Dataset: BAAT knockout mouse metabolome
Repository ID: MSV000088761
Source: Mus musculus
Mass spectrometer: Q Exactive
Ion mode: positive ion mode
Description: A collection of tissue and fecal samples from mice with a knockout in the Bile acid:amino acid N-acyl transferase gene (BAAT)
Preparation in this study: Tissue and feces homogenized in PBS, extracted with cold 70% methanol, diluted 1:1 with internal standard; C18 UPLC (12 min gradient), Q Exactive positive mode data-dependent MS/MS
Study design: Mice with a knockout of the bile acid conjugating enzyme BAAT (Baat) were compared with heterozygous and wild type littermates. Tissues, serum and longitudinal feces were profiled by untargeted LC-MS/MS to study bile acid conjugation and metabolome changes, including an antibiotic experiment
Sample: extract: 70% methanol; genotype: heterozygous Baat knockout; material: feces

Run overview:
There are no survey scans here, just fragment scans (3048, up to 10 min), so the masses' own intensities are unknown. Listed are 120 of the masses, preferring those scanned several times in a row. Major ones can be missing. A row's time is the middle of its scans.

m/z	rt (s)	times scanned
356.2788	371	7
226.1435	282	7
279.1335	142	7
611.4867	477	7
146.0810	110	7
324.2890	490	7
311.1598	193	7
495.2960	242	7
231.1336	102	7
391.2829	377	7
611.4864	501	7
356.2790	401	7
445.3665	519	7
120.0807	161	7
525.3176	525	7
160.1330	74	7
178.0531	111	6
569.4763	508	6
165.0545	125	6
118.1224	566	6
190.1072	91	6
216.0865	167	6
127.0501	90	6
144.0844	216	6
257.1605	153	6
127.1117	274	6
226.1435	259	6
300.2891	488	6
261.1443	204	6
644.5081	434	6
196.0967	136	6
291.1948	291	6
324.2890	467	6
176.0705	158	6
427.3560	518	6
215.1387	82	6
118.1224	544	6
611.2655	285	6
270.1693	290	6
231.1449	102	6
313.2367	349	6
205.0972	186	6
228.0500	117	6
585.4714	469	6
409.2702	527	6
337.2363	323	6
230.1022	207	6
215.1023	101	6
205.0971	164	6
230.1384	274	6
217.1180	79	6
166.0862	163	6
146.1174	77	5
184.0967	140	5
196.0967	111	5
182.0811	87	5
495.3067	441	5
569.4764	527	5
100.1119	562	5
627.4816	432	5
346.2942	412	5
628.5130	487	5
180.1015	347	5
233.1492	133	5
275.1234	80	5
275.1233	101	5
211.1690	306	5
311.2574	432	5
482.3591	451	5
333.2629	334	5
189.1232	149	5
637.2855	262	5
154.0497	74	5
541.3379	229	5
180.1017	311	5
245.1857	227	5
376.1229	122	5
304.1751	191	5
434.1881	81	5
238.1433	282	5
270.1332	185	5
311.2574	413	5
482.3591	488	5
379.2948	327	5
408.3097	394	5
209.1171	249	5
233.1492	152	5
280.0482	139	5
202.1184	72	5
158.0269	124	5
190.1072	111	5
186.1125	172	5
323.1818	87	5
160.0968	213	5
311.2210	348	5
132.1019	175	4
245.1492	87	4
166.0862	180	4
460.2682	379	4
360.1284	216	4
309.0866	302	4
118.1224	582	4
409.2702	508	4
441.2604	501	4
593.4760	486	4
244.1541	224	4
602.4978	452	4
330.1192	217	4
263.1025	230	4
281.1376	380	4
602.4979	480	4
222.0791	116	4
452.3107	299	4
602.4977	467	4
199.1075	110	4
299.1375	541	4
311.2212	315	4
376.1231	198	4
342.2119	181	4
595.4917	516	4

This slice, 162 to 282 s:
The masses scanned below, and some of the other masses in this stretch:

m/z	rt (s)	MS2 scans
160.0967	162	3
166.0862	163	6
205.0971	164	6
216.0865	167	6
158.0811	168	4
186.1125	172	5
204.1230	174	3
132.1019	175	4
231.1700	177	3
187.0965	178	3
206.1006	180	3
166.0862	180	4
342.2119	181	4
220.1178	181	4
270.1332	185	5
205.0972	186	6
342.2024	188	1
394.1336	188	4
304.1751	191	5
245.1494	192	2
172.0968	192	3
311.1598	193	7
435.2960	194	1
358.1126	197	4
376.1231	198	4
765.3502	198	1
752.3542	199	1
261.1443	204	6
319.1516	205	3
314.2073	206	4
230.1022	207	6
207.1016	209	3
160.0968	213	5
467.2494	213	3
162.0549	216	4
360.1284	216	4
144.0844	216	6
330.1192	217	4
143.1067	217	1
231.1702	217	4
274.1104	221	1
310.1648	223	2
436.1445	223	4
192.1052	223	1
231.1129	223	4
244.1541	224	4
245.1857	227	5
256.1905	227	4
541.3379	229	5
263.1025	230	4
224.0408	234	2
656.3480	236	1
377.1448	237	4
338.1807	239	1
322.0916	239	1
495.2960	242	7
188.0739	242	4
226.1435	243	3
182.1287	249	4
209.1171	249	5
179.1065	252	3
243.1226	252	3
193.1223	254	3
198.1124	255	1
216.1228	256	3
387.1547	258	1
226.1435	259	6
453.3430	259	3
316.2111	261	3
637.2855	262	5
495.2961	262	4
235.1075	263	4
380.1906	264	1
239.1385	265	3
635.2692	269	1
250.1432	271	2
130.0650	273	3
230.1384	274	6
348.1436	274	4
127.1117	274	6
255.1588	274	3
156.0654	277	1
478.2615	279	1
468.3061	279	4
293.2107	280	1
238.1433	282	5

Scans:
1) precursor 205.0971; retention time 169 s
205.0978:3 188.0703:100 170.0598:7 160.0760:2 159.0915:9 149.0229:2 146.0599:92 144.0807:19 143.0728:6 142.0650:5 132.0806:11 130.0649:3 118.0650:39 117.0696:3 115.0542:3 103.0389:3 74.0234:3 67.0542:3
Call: Neutral formula C11H12N2O2 ([M+H]+); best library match Tryptophan, SMILES NC(Cc1c[nH]c2ccccc12)C(=O)O. (Indoles and derivatives).
Peaks: 74.0234 = C2H4NO2+ | 115.0542 = C9H7+ | 117.0696 = C9H9+ | 118.0650 = C8H8N+ | 130.0649 = C9H8N+ indolylmethyl (quinolinium) | 132.0806 = C9H10N+ | 142.0650 = C10H8N+ | 144.0807 = C10H10N+ | 146.0599 = C9H8NO+ | 159.0915 = C10H11N2+ tryptophan immonium | 160.0760 = C10H10NO+ | 170.0598 = C11H8NO+ | 188.0703 = C11H10NO2+ | 205.0978 = C11H13N2O2+ (precursor)

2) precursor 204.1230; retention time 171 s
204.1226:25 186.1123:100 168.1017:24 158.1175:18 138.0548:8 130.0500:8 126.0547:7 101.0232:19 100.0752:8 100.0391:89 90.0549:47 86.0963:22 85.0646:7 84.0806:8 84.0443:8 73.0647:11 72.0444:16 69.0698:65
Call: The ion is C9H18NO4+. Confidence 1.00. Likely class: Fatty Acyls.
Peaks: 69.0698 = C5H9+ | 72.0444 = C3H6NO+ | 73.0647 = C4H9O+ | 84.0443 = C4H6NO+ | 84.0806 = C5H10N+ | 85.0646 = C5H9O+ | 86.0963 = C5H12N+ | 90.0549 = C3H8NO2+ | 100.0391 = C4H6NO2+ | 100.0752 = C5H10NO+ | 101.0232 = C4H5O3+ | 126.0547 = C6H8NO2+ | 130.0500 = C5H8NO3+ | 138.0548 = C7H8NO2+ | 158.1175 = C8H16NO2+ | 168.1017 = C9H14NO2+ | 186.1123 = C9H16NO3+ | 204.1226 = C9H18NO4+ (precursor)

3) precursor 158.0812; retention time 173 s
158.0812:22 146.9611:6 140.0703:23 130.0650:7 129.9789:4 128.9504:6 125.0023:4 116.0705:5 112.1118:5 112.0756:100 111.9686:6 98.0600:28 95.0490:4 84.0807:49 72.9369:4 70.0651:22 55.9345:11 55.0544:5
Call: The ion is C7H12NO3+. Confidence 1.00.
Peaks: 55.0544 = C4H7+ | 70.0651 = C4H8N+ | 84.0807 = C5H10N+ | 98.0600 = C5H8NO+ | 112.0756 = C6H10NO+ | 116.0705 = C5H10NO2+ | 140.0703 = C7H10NO2+ | 158.0812 = C7H12NO3+ (precursor)

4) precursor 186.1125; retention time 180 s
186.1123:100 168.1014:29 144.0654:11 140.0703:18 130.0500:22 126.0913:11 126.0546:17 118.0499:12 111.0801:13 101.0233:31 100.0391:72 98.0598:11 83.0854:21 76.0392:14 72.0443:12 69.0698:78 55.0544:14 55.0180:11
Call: The ion is C9H16NO3+. Confidence 0.99.
Peaks: 55.0180 = C3H3O+ | 55.0544 = C4H7+ | 69.0698 = C5H9+ | 72.0443 = C3H6NO+ | 76.0392 = C2H6NO2+ | 83.0854 = C6H11+ | 98.0598 = C5H8NO+ | 100.0391 = C4H6NO2+ | 101.0233 = C4H5O3+ | 111.0801 = C7H11O+ | 118.0499 = C4H8NO3+ | 126.0546 = C6H8NO2+ | 126.0913 = C7H12NO+ | 130.0500 = C5H8NO3+ | 140.0703 = C7H10NO2+ | 144.0654 = C6H10NO3+ | 168.1014 = C9H14NO2+ | 186.1123 = C9H16NO3+ (precursor)

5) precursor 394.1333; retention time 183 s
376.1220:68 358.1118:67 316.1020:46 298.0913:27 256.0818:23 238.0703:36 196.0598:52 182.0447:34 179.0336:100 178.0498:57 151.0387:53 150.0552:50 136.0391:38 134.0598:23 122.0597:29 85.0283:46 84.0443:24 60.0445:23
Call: The ion is C15H24NO11+. Confidence 1.00.
Peaks: 60.0445 = C2H6NO+ | 84.0443 = C4H6NO+ | 85.0283 = C4H5O2+ | 122.0597 = C7H8NO+ | 134.0598 = C8H8NO+ | 136.0391 = C7H6NO2+ | 150.0552 = C8H8NO2+ | 151.0387 = C8H7O3+ | 178.0498 = C9H8NO3+ | 179.0336 = C9H7O4+ | 182.0447 = C8H8NO4+ | 196.0598 = C9H10NO4+ | 256.0818 = C11H14NO6+ | 298.0913 = C13H16NO7+ | 316.1020 = C13H18NO8+ | 358.1118 = C15H20NO9+ | 376.1220 = C15H22NO10+

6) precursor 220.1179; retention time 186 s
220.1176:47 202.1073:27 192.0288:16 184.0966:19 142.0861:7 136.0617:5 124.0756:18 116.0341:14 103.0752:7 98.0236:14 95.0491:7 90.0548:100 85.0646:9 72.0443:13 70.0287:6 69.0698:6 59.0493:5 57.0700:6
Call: Level 2: pantothenic acid | C9H17NO5 | [M+H]+ | CC(C)(CO)C(O)C(=O)NCCC(=O)O. Class: Organic oxygen compounds > Organooxygen compounds.
Peaks: 57.0700 = C4H9+ | 59.0493 = C3H7O+ | 69.0698 = C5H9+ | 70.0287 = C3H4NO+ | 72.0443 = C3H6NO+ | 85.0646 = C5H9O+ | 90.0548 = C3H8NO2+ | 95.0491 = C6H7O+ | 98.0236 = C4H4NO2+ | 103.0752 = C5H11O2+ | 116.0341 = C4H6NO3+ | 124.0756 = C7H10NO+ | 142.0861 = C7H12NO2+ | 184.0966 = C9H14NO3+ | 202.1073 = C9H16NO4+ | 220.1176 = C9H18NO5+ (precursor)

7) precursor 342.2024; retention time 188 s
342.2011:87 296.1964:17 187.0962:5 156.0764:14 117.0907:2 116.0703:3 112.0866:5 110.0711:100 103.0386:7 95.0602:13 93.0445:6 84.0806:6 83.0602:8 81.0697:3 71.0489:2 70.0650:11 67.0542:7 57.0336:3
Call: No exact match. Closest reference: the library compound, CCCCCCCCC(=O)NC(Cc1c[nH]cn1)C(=O)O ([M+H]+ 296.1969), shifted by +46.0055 (+CH2O2). 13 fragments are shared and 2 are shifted. Formula C16H27N3O5, [M+H]+. The scaffold is a hypothesis.
Peaks: 70.0650 = C4H8N+ | 71.0489 = C4H7O+ | 81.0697 = C6H9+ | 83.0602 = C4H7N2+ | 84.0806 = C5H10N+ | 93.0445 = C5H5N2+ | 95.0602 = C5H7N2+ | 110.0711 = C5H8N3+ | 112.0866 = C5H10N3+ | 116.0703 = C5H10NO2+ | 156.0764 = C6H10N3O2+ | 296.1964 = C15H26N3O3+ | 342.2011 = C16H28N3O5+ (precursor)

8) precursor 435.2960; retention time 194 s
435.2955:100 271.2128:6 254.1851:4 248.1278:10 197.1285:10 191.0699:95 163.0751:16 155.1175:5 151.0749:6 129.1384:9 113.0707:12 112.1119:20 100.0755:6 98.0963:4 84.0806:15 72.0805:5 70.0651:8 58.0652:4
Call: C23H39N4O4+ fits the precursor's mass; [M+H]+ of C23H38N4O4. Structure not assigned.
Peaks: 58.0652 = C3H8N+ | 70.0651 = C4H8N+ | 72.0805 = C4H10N+ | 84.0806 = C5H10N+ | 98.0963 = C6H12N+ | 100.0755 = C5H10NO+ | 112.1119 = C7H14N+ | 113.0707 = C5H9N2O+ | 129.1384 = C7H17N2+ | 151.0749 = C9H11O2+ | 155.1175 = C8H15N2O+ | 163.0751 = C10H11O2+ | 191.0699 = C11H11O3+ | 197.1285 = C10H17N2O2+ | 248.1278 = C14H18NO3+ | 271.2128 = C13H27N4O2+ | 435.2955 = C23H39N4O4+ (precursor)

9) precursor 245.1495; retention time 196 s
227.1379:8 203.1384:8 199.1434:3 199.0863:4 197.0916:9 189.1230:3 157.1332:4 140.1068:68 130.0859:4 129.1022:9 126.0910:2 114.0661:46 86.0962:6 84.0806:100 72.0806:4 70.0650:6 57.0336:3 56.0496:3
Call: Likely formula C11H20N2O4 ([M+H]+, ion C11H21N2O4+). Confidence 1.00. Likely class: Carboxylic acids and derivatives.
Possible structures for C11H20N2O4 [M+H]+ (probability): 2-acetamido-6-(propanoylamino)hexanoic acid, CCC(=O)NCCCCC(NC(C)=O)C(=O)O (in silico) (0.17) | other (0.83)
Peaks: 70.0650 = C4H8N+ | 84.0806 = C5H10N+ | 86.0962 = C5H12N+ | 129.1022 = C6H13N2O+ | 130.0859 = C6H12NO2+ | 140.1068 = C8H14NO+ | 197.0916 = C9H13N2O3+ | 203.1384 = C9H19N2O3+ | 227.1379 = C11H19N2O3+

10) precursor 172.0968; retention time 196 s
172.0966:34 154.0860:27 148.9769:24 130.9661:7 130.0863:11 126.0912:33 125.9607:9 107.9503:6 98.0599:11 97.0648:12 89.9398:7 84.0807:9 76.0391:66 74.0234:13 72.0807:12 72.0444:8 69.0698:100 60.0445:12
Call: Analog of 3,4,5,6-Tetrahydrohippuric acid (O=C(O)C=NC(=O)C1CCCCC1); mass difference -12.0000, -C. (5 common, 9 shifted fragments) So [M+H]+ of C8H13NO3. The scaffold is a hypothesis.
Peaks: 69.0698 = C5H9+ | 72.0807 = C4H10N+ | 74.0234 = C2H4NO2+ | 76.0391 = C2H6NO2+ | 84.0807 = C5H10N+ | 97.0648 = C6H9O+ | 126.0912 = C7H12NO+ | 130.0863 = C6H12NO2+ | 154.0860 = C8H12NO2+ | 172.0966 = C8H14NO3+ (precursor)

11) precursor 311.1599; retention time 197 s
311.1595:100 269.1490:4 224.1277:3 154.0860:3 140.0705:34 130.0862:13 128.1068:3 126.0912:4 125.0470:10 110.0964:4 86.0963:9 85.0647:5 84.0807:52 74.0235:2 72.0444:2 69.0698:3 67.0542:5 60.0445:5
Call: Likely formula C15H22N2O5 ([M+H]+, ion C15H23N2O5+). Confidence 0.98. Likely class: Carboxylic acids and derivatives.
Possible structures for C15H22N2O5 [M+H]+ (probability): COc1cn(CCCCC(NC(C)=O)C(=O)O)c(C)cc1=O (in silico) (0.07) | CCc1c(O)c(=O)ccn1CCCCC(NC(C)=O)C(=O)O (in silico) (0.03) | other (0.90)
Peaks: 60.0445 = C2H6NO+ | 67.0542 = C5H7+ | 69.0698 = C5H9+ | 72.0444 = C3H6NO+ | 84.0807 = C5H10N+ | 85.0647 = C5H9O+ | 86.0963 = C5H12N+ | 110.0964 = C7H12N+ | 125.0470 = C6H7NO2+• | 126.0912 = C7H12NO+ | 128.1068 = C7H14NO+ | 130.0862 = C6H12NO2+ | 140.0705 = C7H10NO2+ | 154.0860 = C8H12NO2+ | 224.1277 = C12H18NO3+ | 269.1490 = C13H21N2O4+ | 311.1595 = C15H23N2O5+ (precursor)

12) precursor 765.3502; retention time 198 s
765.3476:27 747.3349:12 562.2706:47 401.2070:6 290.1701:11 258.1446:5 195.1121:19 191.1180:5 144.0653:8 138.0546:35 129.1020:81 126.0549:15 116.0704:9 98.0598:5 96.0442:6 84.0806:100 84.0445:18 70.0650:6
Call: Likely formula C31H52N6O16 ([M+H]+, ion C31H53N6O16+). Confidence 0.92. Likely class: Carboxylic acids and derivatives.
Possible structures for C31H52N6O16 [M+H]+ (probability): CC(=O)NC1C(O)OC(CO)C(O)C1OC(C)C(=O)NC(C)C(=O)NC(CCC(=O)NC(CCCCN)C(=O)NC(C)C(=O)OC(C)C(=O)O)C(=O)O (in silico) (0.17) | other (0.83)
Peaks: 70.0650 = C4H8N+ | 84.0445 = C4H6NO+ | 84.0806 = C5H10N+ | 96.0442 = C5H6NO+ | 98.0598 = C5H8NO+ | 116.0704 = C5H10NO2+ | 126.0549 = C6H8NO2+ | 129.1020 = C6H13N2O+ | 138.0546 = C7H8NO2+ | 144.0653 = C6H10NO3+ | 191.1180 = C11H15N2O+ | 195.1121 = C10H15N2O2+ | 258.1446 = C11H20N3O4+ | 290.1701 = C12H24N3O5+ | 562.2706 = C23H40N5O11+ | 765.3476 = C31H53N6O16+ (precursor)

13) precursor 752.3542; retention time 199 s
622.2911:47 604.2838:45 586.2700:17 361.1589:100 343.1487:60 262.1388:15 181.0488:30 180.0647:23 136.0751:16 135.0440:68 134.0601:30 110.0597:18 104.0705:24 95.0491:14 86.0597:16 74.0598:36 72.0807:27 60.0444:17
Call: Small ions: 110.0597 C6H8NO+, 104.0705 C4H10NO2+, 95.0491 C6H7O+, 86.0597 C4H8NO+, 74.0598 C3H8NO+, 72.0807 C4H10N+, 60.0444 C2H6NO+.

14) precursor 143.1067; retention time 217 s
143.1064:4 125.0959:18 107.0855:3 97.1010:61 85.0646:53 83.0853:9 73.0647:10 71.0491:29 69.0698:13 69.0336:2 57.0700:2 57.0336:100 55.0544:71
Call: The ion is C8H15O2+. Confidence 0.99.
Peaks: 55.0544 = C4H7+ | 57.0336 = C3H5O+ | 69.0698 = C5H9+ | 71.0491 = C4H7O+ | 73.0647 = C4H9O+ | 83.0853 = C6H11+ | 85.0646 = C5H9O+ | 97.1010 = C7H13+ | 125.0959 = C8H13O+ | 143.1064 = C8H15O2+ (precursor)

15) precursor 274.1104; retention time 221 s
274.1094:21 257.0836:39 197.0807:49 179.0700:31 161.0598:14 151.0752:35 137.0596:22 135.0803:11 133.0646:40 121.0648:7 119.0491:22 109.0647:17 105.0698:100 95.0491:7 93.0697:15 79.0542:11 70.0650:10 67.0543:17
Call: Best ion formula, uncertain: C12H20NO4S+. Confidence 0.80.
Peaks: 67.0543 = C5H7+ | 79.0542 = C6H7+ | 93.0697 = C7H9+ | 95.0491 = C6H7O+ | 105.0698 = C8H9+ | 109.0647 = C7H9O+ | 119.0491 = C8H7O+ | 121.0648 = C8H9O+ | 133.0646 = C9H9O+ | 135.0803 = C9H11O+ | 137.0596 = C8H9O2+ | 151.0752 = C9H11O2+ | 161.0598 = C10H9O2+ | 179.0700 = C10H11O3+ | 197.0807 = C10H13O4+ | 257.0836 = C12H17O4S+ | 274.1094 = C12H20NO4S+ (precursor)

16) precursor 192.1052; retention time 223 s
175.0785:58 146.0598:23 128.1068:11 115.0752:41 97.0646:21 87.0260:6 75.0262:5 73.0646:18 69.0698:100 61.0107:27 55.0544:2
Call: The ion is C8H18NO2S+. Confidence 0.99.
Possible structures for C8H17NO2S [M+H]+ (probability): 6-(2-aminoethylsulfanyl)hexanoic acid, NCCSCCCCCC(=O)O (0.16) | O=C(O)CCCCCNCCS (in silico) (0.05) | other (0.79)
Peaks: 61.0107 = C2H5S+ | 69.0698 = C5H9+ | 73.0646 = C4H9O+ | 75.0262 = C3H7S+ | 87.0260 = C4H7S+ | 97.0646 = C6H9O+ | 115.0752 = C6H11O2+ | 128.1068 = C7H14NO+ | 175.0785 = C8H15O2S+

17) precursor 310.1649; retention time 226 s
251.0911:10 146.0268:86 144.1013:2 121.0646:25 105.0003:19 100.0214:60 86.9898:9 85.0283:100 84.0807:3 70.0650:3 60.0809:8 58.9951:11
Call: Best ion formula, uncertain: C16H24NO5+. Another ion of the same compound would help confirm this.

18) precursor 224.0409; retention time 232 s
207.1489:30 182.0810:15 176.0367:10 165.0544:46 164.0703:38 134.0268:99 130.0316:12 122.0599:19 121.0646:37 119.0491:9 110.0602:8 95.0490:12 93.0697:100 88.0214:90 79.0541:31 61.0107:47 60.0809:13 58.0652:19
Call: Likely formula C7H13NO3S2 ([M+H]+, ion C7H14NO3S2+). Confidence 0.92. Likely class: Carboxylic acids and derivatives.
Possible structures for C7H13NO3S2 [M+H]+ (probability): 2-acetamido-3-(methylsulfanylmethylsulfanyl)propanoic acid, CSCSCC(NC(C)=O)C(=O)O (0.40) | 2-acetamido-4-(methyldisulfanyl)butanoic acid, CSSCCC(NC(C)=O)C(=O)O (0.04) | other (0.56)
Peaks: 58.0652 = C3H8N+ | 60.0809 = C3H10N+ | 61.0107 = C2H5S+ | 79.0541 = C6H7+ | 88.0214 = C3H6NS+ | 93.0697 = C7H9+ | 95.0490 = C6H7O+ | 110.0602 = C6H8NO+ | 122.0599 = C7H8NO+ | 130.0316 = C5H8NOS+ | 134.0268 = C4H8NO2S+ | 176.0367 = C6H10NO3S+

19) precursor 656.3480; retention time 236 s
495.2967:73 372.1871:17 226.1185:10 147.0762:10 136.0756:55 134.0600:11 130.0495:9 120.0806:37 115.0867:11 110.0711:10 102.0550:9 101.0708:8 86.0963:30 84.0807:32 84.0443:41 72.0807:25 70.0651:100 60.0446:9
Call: Best ion formula, uncertain: C30H50N5O11+. Another ion of the same compound would help confirm this. Confidence 0.60.
Peaks: 60.0446 = C2H6NO+ | 70.0651 = C4H8N+ | 72.0807 = C4H10N+ | 84.0443 = C4H6NO+ | 84.0807 = C5H10N+ | 86.0963 = C5H12N+ | 101.0708 = C4H9N2O+ | 102.0550 = C4H8NO2+ | 110.0711 = C5H8N3+ | 115.0867 = C5H11N2O+ | 120.0806 = C8H10N+ | 130.0495 = C5H8NO3+ | 134.0600 = C8H8NO+ | 136.0756 = C8H10NO+ | 147.0762 = C5H11N2O3+ | 226.1185 = C10H16N3O3+ | 495.2967 = C28H39N4O4+

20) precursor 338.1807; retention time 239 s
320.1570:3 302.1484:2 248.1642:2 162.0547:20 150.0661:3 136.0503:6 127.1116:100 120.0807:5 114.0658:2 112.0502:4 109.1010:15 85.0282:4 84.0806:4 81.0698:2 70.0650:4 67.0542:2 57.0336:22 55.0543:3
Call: The ion is C14H28NO8+. Confidence 0.99.
Peaks: 57.0336 = C3H5O+ | 109.1010 = C8H13+ | 127.1116 = C8H15O+ | 162.0547 = C9H8NO2+

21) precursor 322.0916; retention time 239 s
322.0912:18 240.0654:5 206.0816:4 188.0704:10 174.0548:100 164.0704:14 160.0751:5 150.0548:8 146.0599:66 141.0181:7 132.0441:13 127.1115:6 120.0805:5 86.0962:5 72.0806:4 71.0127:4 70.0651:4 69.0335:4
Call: Best ion formula, uncertain: C15H16NO7+. Another ion of the same compound would help confirm this. Confidence 0.63.
Peaks: 69.0335 = C4H5O+ | 71.0127 = C3H3O2+ | 120.0805 = C8H10N+ | 132.0441 = C8H6NO+ | 141.0181 = C6H5O4+ | 146.0599 = C9H8NO+ | 150.0548 = C8H8NO2+ | 160.0751 = C10H10NO+ | 164.0704 = C9H10NO2+ | 174.0548 = C10H8NO2+ | 188.0704 = C11H10NO2+ | 206.0816 = C11H12NO3+ | 240.0654 = C14H10NO3+ | 322.0912 = C15H16NO7+ (precursor)

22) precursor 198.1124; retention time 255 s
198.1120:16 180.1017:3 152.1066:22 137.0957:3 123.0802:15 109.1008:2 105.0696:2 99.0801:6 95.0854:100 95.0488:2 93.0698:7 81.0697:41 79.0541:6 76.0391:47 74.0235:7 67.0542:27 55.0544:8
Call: The ion is C10H16NO3+. Confidence 1.00. Likely class: Carboxylic acids and derivatives.
Peaks: 55.0544 = C4H7+ | 67.0542 = C5H7+ | 74.0235 = C2H4NO2+ | 76.0391 = C2H6NO2+ | 79.0541 = C6H7+ | 81.0697 = C6H9+ | 93.0698 = C7H9+ | 95.0854 = C7H11+ | 99.0801 = C6H11O+ | 123.0802 = C8H11O+ | 152.1066 = C9H14NO+ | 198.1120 = C10H16NO3+ (precursor)

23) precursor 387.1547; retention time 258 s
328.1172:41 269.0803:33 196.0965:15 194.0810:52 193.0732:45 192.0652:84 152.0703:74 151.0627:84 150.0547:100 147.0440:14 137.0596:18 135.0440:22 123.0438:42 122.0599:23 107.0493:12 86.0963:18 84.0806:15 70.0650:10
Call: The ion is C20H23N2O6+. Confidence 0.94. Likely class: Benzodioxanes.
Peaks: 70.0650 = C4H8N+ | 84.0806 = C5H10N+ | 86.0963 = C5H12N+ | 107.0493 = C7H7O+ | 122.0599 = C7H8NO+ | 123.0438 = C7H7O2+ | 135.0440 = C8H7O2+ | 137.0596 = C8H9O2+ | 147.0440 = C9H7O2+ | 150.0547 = C8H8NO2+ | 151.0627 = C8H9NO2+• | 152.0703 = C8H10NO2+ | 192.0652 = C10H10NO3+ | 193.0732 = C10H11NO3+• | 194.0810 = C10H12NO3+ | 196.0965 = C10H14NO3+ | 269.0803 = C16H13O4+ | 328.1172 = C18H18NO5+

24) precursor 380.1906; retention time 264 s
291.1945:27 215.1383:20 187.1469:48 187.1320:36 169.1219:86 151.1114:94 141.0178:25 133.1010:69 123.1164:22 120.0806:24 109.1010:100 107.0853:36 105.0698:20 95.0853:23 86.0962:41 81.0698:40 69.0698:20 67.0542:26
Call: The ion is C16H30NO9+. Confidence 0.98.
Peaks: 67.0542 = C5H7+ | 69.0698 = C5H9+ | 81.0698 = C6H9+ | 95.0853 = C7H11+ | 105.0698 = C8H9+ | 107.0853 = C8H11+ | 109.1010 = C8H13+ | 123.1164 = C9H15+ | 133.1010 = C10H13+ | 141.0178 = C6H5O4+ | 151.1114 = C10H15O+ | 169.1219 = C10H17O2+ | 187.1320 = C10H19O3+ | 187.1469 = C14H19+

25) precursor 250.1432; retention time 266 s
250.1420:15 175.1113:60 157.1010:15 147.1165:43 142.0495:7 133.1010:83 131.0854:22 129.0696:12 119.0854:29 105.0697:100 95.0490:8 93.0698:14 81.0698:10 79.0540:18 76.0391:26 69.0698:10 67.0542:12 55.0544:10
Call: The ion is C14H20NO3+. Confidence 1.00.
Peaks: 55.0544 = C4H7+ | 67.0542 = C5H7+ | 69.0698 = C5H9+ | 76.0391 = C2H6NO2+ | 79.0540 = C6H7+ | 81.0698 = C6H9+ | 93.0698 = C7H9+ | 95.0490 = C6H7O+ | 105.0697 = C8H9+ | 119.0854 = C9H11+ | 129.0696 = C10H9+ | 131.0854 = C10H11+ | 133.1010 = C10H13+ | 142.0495 = C6H8NO3+ | 147.1165 = C11H15+ | 157.1010 = C12H13+ | 175.1113 = C12H15O+ | 250.1420 = C14H20NO3+ (precursor)

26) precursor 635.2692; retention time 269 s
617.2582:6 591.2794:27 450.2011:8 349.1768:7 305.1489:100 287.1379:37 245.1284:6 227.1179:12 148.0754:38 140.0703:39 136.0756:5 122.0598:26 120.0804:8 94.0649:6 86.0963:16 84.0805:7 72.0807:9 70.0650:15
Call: Likely formula C33H38N4O9 ([M+H]+, ion C33H39N4O9+). Confidence 0.94. Likely class: Tetrapyrroles and derivatives.
Peaks: 70.0650 = C4H8N+ | 72.0807 = C4H10N+ | 84.0805 = C5H10N+ | 86.0963 = C5H12N+ | 94.0649 = C6H8N+ | 120.0804 = C8H10N+ | 122.0598 = C7H8NO+ | 136.0756 = C8H10NO+ | 140.0703 = C7H10NO2+ | 148.0754 = C9H10NO+ | 227.1179 = C14H15N2O+ | 245.1284 = C14H17N2O2+ | 287.1379 = C16H19N2O3+ | 305.1489 = C16H21N2O4+ | 450.2011 = C25H28N3O5+ | 591.2794 = C32H39N4O7+ | 617.2582 = C33H37N4O8+

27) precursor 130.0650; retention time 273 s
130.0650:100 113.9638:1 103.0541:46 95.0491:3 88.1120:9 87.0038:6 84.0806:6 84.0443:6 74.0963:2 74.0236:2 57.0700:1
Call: The ion is C9H8N+. Confidence 0.95.
Peaks: 103.0541 = C8H7+ | 130.0650 = C9H8N+ (precursor)

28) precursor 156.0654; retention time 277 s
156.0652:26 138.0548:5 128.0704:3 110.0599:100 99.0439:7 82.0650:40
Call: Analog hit: ACPD | NC1(C(=O)O)CCC(C(=O)O)C1 | [M+H]+ | delta -18.0106 | -H2O. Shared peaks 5, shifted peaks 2. That gives C7H10NO3+. Most simply water lost: an anhydro form, or an in-source dehydration ion of the same compound, position undetermined.
Peaks: 82.0650 = C5H8N+ | 110.0599 = C6H8NO+ | 128.0704 = C6H10NO2+ | 138.0548 = C7H8NO2+ | 156.0652 = C7H10NO3+ (precursor)

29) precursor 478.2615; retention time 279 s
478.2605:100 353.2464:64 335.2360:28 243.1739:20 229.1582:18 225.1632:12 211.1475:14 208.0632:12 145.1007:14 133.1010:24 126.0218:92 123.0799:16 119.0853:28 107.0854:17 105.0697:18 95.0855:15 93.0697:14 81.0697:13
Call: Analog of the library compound (CC(CCC(=O)NCCS(=O)(=O)O)C1CCC2C3C=CC4CC(=O)CCC4(C)C3CC(O)C12C); mass difference -18.0106, -H2O. (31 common, 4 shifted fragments) That gives C26H40NO5S+. Likely change: water lost: an anhydro form, or an in-source dehydration ion of the same compound. The link is tentative.
Peaks: 81.0697 = C6H9+ | 93.0697 = C7H9+ | 95.0855 = C7H11+ | 105.0697 = C8H9+ | 107.0854 = C8H11+ | 119.0853 = C9H11+ | 123.0799 = C8H11O+ | 126.0218 = C2H8NO3S+ | 133.1010 = C10H13+ | 145.1007 = C11H13+ | 208.0632 = C7H14NO4S+ | 211.1475 = C16H19+ | 225.1632 = C17H21+ | 229.1582 = C16H21O+ | 243.1739 = C17H23O+ | 335.2360 = C24H31O+ | 353.2464 = C24H33O2+ | 478.2605 = C26H40NO5S+ (precursor)

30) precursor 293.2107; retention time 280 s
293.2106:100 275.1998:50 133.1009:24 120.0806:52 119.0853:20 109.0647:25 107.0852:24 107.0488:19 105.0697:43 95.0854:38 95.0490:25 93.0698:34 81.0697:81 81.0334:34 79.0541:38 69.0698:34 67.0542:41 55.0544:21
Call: FA 18:3;O2, C18H30O4, [M+H-H2O]+ (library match). (fatty acid).
Peaks: 55.0544 = C4H7+ | 67.0542 = C5H7+ | 69.0698 = C5H9+ | 79.0541 = C6H7+ | 81.0334 = C5H5O+ | 81.0697 = C6H9+ | 93.0698 = C7H9+ | 95.0490 = C6H7O+ | 95.0854 = C7H11+ | 105.0697 = C8H9+ | 107.0488 = C7H7O+ | 107.0852 = C8H11+ | 109.0647 = C7H9O+ | 119.0853 = C9H11+ | 133.1009 = C10H13+ | 275.1998 = C18H27O2+ | 293.2106 = C18H29O3+ (precursor)

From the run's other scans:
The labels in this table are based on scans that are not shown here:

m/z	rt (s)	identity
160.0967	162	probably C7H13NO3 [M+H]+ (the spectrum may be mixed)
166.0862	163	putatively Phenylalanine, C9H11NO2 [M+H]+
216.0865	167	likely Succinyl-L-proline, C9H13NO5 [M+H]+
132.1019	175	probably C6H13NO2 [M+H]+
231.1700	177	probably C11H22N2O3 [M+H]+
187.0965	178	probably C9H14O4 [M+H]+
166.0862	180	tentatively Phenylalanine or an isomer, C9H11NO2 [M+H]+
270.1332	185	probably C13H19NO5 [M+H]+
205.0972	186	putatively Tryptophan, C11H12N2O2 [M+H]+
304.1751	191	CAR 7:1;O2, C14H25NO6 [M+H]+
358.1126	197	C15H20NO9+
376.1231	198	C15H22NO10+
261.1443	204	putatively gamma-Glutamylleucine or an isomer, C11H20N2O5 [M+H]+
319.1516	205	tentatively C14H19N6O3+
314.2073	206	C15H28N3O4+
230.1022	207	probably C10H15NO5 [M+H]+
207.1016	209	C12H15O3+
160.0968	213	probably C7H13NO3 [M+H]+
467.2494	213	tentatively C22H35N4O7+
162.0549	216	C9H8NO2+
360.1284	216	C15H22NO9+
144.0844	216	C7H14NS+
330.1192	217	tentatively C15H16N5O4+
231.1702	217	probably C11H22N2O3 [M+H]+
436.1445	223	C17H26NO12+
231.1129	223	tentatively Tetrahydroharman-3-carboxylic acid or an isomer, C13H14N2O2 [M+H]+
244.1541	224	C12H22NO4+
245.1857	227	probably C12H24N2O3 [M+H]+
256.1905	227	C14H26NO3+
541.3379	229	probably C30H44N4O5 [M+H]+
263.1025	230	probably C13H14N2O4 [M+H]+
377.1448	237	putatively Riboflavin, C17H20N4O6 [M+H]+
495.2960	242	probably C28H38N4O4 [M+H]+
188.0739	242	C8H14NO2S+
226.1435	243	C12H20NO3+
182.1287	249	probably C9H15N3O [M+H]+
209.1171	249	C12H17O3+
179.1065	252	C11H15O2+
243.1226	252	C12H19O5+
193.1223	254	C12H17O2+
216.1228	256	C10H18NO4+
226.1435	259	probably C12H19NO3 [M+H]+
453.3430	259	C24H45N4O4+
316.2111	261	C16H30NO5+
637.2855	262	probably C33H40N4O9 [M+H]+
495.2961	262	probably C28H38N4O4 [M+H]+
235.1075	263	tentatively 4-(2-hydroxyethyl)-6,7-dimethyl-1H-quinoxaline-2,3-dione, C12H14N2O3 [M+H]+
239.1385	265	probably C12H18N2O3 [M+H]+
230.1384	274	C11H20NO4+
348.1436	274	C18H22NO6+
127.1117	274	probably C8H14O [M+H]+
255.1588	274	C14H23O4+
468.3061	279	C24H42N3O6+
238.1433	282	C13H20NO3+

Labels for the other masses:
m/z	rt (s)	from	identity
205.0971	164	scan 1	putatively Tryptophan, C11H12N2O2 [M+H]+
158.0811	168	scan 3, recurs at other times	C7H12NO3+ (perhaps background, or a peak's tail)
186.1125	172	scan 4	C9H16NO3+
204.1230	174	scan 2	C9H18NO4+
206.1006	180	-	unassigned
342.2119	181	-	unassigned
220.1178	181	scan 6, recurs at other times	putatively pantothenic acid, C9H17NO5 [M+H]+ (perhaps background, or a peak's tail)
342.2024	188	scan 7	probably C16H27N3O5 [M+H]+
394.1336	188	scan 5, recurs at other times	C15H24NO11+ (perhaps background, or a peak's tail)
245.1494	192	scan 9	probably C11H20N2O4 [M+H]+
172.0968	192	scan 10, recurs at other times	probably C8H13NO3 [M+H]+ (perhaps background, or a peak's tail)
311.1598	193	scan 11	probably C15H22N2O5 [M+H]+
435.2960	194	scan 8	probably C23H38N4O4 [M+H]+
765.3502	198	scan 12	probably C31H52N6O16 [M+H]+
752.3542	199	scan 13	unassigned
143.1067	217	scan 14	C8H15O2+
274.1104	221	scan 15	tentatively C12H20NO4S+
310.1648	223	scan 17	tentatively C16H24NO5+
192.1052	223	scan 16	C8H18NO2S+
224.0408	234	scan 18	probably C7H13NO3S2 [M+H]+
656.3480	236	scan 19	tentatively C30H50N5O11+
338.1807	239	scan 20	C14H28NO8+
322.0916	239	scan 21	tentatively C15H16NO7+
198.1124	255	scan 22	C10H16NO3+
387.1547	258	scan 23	C20H23N2O6+
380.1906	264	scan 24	C16H30NO9+
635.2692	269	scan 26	probably C33H38N4O9 [M+H]+
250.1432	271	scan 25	C14H20NO3+
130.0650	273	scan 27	C9H8N+
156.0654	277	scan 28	C7H10NO3+
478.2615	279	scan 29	C26H40NO5S+
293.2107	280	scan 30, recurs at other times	putatively FA 18:3;O2, C18H30O4 [M+H-H2O]+ (perhaps background, or a peak's tail)